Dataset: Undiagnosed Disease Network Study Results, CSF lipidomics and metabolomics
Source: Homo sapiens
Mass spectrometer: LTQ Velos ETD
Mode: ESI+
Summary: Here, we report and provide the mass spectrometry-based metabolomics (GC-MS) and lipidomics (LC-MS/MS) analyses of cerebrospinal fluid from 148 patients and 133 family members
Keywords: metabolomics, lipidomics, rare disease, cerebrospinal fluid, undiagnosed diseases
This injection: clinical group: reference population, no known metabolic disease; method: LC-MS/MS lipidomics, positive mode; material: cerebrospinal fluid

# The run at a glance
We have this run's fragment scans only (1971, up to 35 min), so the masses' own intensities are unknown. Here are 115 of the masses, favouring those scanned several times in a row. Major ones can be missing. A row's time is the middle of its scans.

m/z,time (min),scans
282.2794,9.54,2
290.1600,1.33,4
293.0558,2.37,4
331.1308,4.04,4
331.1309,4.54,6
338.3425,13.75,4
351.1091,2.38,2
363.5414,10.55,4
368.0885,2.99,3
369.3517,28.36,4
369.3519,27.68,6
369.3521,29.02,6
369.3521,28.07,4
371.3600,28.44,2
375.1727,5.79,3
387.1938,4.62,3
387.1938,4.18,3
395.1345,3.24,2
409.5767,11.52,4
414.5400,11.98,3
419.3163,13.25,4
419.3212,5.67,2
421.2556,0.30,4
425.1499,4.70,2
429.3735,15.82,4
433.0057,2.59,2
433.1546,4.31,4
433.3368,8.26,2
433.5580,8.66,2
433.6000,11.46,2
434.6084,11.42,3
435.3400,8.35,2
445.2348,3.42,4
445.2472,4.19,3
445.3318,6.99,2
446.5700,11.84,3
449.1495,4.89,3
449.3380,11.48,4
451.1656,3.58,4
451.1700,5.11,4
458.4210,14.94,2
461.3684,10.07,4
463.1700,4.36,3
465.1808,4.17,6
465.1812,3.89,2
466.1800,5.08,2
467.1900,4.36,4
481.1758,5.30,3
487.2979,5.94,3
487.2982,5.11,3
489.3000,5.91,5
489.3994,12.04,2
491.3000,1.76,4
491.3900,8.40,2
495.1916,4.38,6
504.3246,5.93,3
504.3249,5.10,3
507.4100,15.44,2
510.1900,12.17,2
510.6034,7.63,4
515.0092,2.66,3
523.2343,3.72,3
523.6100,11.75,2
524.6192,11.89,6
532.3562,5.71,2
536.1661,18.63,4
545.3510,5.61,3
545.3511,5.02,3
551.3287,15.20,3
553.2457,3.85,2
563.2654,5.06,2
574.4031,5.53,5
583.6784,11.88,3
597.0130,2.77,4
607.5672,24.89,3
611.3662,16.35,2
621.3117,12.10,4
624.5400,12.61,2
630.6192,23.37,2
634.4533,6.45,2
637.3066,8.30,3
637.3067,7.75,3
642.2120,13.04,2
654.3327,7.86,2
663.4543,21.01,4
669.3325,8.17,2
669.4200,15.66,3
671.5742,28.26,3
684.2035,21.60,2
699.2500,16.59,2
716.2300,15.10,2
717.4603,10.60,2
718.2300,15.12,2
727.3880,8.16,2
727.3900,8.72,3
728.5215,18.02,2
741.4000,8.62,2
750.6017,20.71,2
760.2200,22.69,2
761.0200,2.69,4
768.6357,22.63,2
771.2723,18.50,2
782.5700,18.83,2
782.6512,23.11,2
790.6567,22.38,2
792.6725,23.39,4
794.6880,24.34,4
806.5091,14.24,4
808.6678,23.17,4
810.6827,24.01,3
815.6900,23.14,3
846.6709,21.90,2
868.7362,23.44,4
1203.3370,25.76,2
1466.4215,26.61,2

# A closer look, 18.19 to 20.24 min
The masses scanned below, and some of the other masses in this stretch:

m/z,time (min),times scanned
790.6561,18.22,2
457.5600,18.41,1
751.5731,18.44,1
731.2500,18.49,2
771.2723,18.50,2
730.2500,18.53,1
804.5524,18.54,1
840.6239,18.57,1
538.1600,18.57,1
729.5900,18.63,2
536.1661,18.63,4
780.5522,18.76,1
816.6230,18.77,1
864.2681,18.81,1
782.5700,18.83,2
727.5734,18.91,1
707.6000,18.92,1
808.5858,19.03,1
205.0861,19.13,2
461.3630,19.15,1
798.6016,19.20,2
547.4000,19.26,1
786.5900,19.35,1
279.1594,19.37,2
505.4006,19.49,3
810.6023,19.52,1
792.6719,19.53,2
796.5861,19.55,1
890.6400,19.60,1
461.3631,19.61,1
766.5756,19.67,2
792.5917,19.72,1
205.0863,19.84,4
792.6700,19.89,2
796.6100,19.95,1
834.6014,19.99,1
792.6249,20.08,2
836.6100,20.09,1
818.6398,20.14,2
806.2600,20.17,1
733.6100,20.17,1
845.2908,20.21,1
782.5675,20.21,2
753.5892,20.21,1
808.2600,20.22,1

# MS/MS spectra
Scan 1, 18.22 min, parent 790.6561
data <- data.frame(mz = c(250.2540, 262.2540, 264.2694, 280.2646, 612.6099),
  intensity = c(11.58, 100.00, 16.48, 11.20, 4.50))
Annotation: Tentatively the lipid HexCer 42:3;O2 (C48H89NO8, [M+H-H2O]+). Estimated probability 0.57.
Peak assignments: 612.6099: C42H78NO+; 280.2646: C18H34NO+; 264.2694: C18H34N+; 262.2540: C18H32N+; 250.2540: C17H32N+

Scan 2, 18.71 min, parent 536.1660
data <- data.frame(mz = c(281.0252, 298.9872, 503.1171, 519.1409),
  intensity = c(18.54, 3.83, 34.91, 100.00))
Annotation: Reads as siloxane background ion. This scan alone may not settle the call. Estimated probability 0.93.

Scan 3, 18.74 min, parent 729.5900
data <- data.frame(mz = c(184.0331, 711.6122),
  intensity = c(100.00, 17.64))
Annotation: Ion formula C41H82N2O6P+; adduct and structure open. This scan alone may not settle the call. Much of the strong signal is not assigned to this ion.

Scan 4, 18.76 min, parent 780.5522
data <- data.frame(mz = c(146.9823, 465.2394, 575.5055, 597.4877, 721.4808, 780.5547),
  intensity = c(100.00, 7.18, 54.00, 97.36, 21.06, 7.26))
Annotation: Ion C42H80NNaO8P+, likely [M+Na]+ of C42H80NO8P; structure open. Estimated probability 0.83. Likely class: Glycerophospholipids.
Peak assignments: 780.5547: precursor; 721.4808: C39H71NaO8P+; 575.5055: C37H67O4+; 465.2394: C23H39NaO6P+; 146.9823: C2H5NaO4P+

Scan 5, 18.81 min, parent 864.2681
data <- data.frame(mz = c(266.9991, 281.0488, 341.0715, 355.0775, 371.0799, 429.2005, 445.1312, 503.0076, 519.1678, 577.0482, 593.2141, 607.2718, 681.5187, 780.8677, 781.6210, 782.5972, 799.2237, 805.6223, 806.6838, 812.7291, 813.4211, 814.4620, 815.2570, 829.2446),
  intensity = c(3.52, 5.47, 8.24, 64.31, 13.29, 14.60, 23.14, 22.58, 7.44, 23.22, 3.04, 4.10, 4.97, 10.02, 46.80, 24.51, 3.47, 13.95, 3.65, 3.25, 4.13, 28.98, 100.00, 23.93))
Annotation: Reads as siloxane background ion. This scan alone may not settle the call. Estimated probability 0.93.

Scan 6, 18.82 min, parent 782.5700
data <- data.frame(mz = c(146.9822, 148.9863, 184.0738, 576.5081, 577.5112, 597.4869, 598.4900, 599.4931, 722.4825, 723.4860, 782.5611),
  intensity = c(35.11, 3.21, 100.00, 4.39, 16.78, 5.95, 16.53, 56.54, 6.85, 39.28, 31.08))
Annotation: Ion formula C42H82NNaO8P+; adduct and structure open. Estimated probability 0.97. Likely class: Glycerophospholipids.
Peak assignments: 782.5611: precursor; 146.9822: C2H5NaO4P+

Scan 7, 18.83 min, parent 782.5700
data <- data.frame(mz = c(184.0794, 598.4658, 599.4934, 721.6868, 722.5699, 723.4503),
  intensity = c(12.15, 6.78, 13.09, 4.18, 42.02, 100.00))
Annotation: Ion formula probably C44H81NO8P+. Much of the strong signal is not assigned to this ion.

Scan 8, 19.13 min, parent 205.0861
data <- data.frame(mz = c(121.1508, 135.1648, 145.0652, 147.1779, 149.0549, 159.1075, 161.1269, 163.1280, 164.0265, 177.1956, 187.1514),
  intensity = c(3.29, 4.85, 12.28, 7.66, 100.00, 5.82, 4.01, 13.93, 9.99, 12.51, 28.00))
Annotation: Ion formula probably C12H13O3+. This scan alone may not settle the call. Much of the strong signal is not assigned to this ion.

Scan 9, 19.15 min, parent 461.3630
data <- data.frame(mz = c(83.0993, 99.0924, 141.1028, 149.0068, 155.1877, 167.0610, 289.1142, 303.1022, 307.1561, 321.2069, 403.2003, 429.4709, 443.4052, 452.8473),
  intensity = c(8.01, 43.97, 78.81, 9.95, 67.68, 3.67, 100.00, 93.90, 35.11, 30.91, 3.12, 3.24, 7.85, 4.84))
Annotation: Ion formula probably C29H49O4+. This scan alone may not settle the call. Much of the strong signal is not assigned to this ion.

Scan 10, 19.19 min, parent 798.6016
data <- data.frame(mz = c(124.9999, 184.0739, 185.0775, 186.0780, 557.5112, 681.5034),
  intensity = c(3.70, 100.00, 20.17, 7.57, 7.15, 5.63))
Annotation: Ion C45H85NO8P+, likely [M+H]+ of C45H84NO8P; structure open. Estimated probability 0.99. Likely class: Glycerophospholipids.
Peak assignments: 681.5034: C43H70O4P+; 184.0739: C5H15NO4P+

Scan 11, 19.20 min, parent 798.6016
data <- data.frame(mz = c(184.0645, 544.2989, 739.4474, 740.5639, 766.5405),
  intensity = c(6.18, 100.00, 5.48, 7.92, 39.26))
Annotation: Ion formula C45H85NO8P+; adduct and structure open. This scan alone may not settle the call.

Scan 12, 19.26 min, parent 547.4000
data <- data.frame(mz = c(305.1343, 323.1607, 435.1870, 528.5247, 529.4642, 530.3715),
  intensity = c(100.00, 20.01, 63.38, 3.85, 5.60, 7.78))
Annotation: Ion formula probably C33H55O6+. Much of the strong signal is not assigned to this ion.

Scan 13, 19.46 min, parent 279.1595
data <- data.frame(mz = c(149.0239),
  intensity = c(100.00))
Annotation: Ion C16H23O4+, likely [M+H]+ of C16H22O4; structure open. Estimated probability 0.94. Likely class: Benzene and substituted derivatives.
Peak assignments: 149.0239: C8H5O3+
Chance of each structure for C16H22O4 [M+H]+: Dibutyl phthalate, CCCCOC(=O)c1ccccc1C(=O)OCCCC 0.34; Octyl hydrogen phthalate, CCCCCCCCOC(=O)c1ccccc1C(=O)O 0.06; Diisobutyl phthalate, CC(C)COC(=O)c1ccccc1C(=O)OCC(C)C 0.06; something else 0.54

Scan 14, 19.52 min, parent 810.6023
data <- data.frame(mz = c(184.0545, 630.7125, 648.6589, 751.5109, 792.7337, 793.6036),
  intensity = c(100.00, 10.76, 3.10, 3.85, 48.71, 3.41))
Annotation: Ion formula C46H85NO8P+; adduct and structure open. This scan alone may not settle the call. Much of the strong signal is not assigned to this ion.

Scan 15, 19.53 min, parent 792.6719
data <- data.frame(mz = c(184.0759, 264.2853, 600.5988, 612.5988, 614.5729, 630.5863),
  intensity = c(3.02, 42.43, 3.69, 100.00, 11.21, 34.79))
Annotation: Ion formula C48H90NO7+; adduct and structure open. This scan alone may not settle the call. Much of the strong signal is not assigned to this ion.

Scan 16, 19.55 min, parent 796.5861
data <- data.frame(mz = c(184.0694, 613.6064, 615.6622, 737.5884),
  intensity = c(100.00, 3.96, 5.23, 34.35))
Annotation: Ion formula C45H83NO8P+; adduct and structure open.

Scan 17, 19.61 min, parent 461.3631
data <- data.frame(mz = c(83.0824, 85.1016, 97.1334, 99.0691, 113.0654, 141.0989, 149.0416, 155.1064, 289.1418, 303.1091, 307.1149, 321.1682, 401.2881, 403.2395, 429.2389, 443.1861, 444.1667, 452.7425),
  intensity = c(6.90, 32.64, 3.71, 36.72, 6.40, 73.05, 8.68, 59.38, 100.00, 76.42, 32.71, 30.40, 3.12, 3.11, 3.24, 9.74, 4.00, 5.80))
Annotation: Ion formula probably C29H49O4+. Much of the strong signal is not assigned to this ion.

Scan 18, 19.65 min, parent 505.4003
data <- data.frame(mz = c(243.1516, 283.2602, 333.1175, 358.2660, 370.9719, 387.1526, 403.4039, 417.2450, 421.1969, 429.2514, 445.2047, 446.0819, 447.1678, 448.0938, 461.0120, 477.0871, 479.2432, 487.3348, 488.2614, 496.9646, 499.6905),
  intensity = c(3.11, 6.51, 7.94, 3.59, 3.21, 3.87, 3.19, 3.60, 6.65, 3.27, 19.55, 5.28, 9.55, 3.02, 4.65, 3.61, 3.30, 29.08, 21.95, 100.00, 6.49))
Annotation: Ion formula probably C30H53N2O4+. This scan alone may not settle the call. Much of the strong signal is not assigned to this ion.

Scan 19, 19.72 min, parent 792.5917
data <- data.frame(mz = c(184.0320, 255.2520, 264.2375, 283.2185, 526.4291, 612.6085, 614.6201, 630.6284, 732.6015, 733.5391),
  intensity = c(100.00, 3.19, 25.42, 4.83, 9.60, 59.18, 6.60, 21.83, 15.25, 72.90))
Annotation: Tentatively the lipid PC 38:4 (C46H84NO8P, [M+H-H2O]+). Estimated probability 0.50.
Peak assignments: 612.6085: C42H78NO+

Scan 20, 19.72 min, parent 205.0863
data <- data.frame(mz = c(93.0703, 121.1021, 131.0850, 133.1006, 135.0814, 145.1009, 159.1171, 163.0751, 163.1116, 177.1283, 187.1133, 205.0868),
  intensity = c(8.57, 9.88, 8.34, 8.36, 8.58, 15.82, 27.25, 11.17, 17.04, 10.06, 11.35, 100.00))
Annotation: Ion formula probably C12H13O3+. This scan alone may not settle the call. Estimated probability 0.78.
Peak assignments: 205.0868: precursor; 163.0751: C10H11O2+; 135.0814: C9H11O+; 133.1006: C10H13+; 131.0850: C10H11+; 121.1021: C9H13+; 93.0703: C7H9+

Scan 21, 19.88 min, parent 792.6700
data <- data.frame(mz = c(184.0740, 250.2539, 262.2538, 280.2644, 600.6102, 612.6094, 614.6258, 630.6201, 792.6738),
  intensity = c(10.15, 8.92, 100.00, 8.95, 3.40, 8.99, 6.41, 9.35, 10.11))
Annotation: Tentatively the lipid HexCer 42:2;O2 (C48H91NO8, [M+H-H2O]+). Estimated probability 0.61.
Peak assignments: 792.6738: precursor; 630.6201: C42H80NO2+; 614.6258: C42H80NO+; 612.6094: C42H78NO+; 280.2644: C18H34NO+; 262.2538: C18H32N+; 250.2539: C17H32N+

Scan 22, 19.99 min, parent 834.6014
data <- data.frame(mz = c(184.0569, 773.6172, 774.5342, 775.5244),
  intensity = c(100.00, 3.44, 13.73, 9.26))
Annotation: Ion formula probably C48H85NO8P+. This scan alone may not settle the call.

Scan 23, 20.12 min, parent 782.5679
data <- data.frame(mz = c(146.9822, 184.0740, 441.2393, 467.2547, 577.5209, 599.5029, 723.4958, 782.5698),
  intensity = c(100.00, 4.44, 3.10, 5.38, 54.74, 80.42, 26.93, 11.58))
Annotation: Lipid PC 34:1 (C42H82NO8P, [M+Na]+); chains and positions are not fixed. Estimated probability 0.97.
Peak assignments: 782.5698: precursor; 723.4958: C39H73NaO8P+; 577.5209: C37H69O4+; 467.2547: C23H41NaO6P+; 146.9822: C2H5NaO4P+

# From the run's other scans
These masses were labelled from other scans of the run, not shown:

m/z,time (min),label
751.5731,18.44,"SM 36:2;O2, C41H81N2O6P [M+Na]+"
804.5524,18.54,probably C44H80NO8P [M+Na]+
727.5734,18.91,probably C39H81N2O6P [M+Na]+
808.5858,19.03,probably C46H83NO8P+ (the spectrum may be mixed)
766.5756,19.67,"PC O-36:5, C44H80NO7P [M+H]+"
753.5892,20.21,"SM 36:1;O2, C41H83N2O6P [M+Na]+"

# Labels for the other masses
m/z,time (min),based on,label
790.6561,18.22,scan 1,"tentatively HexCer 42:3;O2, C48H89NO8 [M+H-H2O]+"
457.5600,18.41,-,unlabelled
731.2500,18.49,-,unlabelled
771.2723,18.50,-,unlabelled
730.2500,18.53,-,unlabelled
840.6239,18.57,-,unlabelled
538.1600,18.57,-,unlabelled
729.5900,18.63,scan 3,probably C41H82N2O6P+ (the spectrum may be mixed)
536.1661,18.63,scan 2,probably a siloxane background ion
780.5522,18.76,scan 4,probably C42H80NO8P [M+Na]+
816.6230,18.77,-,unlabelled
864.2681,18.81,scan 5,probably a siloxane background ion
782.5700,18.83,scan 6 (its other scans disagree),C42H82NNaO8P+
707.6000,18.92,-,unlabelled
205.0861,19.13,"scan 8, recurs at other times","tentatively C12H13O3+ (the spectrum may be mixed) (perhaps background, or a peak's tail)"
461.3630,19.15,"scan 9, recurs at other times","tentatively C29H49O4+ (the spectrum may be mixed) (perhaps background, or a peak's tail)"
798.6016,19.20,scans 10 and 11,probably C45H84NO8P [M+H]+
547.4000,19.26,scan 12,tentatively C33H55O6+ (the spectrum may be mixed)
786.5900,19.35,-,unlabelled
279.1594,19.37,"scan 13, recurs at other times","probably C16H22O4 [M+H]+ (perhaps background, or a peak's tail)"
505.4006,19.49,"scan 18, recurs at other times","tentatively C30H53N2O4+ (the spectrum may be mixed) (perhaps background, or a peak's tail)"
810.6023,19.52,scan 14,probably C46H85NO8P+ (the spectrum may be mixed)
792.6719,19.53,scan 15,probably C48H90NO7+ (the spectrum may be mixed)
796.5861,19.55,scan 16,probably C45H83NO8P+
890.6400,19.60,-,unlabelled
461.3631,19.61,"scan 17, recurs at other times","tentatively C29H49O4+ (the spectrum may be mixed) (perhaps background, or a peak's tail)"
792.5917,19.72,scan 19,"tentatively PC 38:4, C46H84NO8P [M+H-H2O]+"
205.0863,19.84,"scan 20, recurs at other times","tentatively C12H13O3+ (perhaps background, or a peak's tail)"
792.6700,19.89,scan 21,"tentatively HexCer 42:2;O2, C48H91NO8 [M+H-H2O]+"
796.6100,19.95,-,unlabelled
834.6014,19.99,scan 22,tentatively C48H85NO8P+
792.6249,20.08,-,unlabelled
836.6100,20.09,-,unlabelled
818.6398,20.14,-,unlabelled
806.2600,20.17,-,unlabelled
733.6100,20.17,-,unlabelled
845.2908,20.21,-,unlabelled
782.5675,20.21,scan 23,"PC 34:1, C42H82NO8P [M+Na]+"
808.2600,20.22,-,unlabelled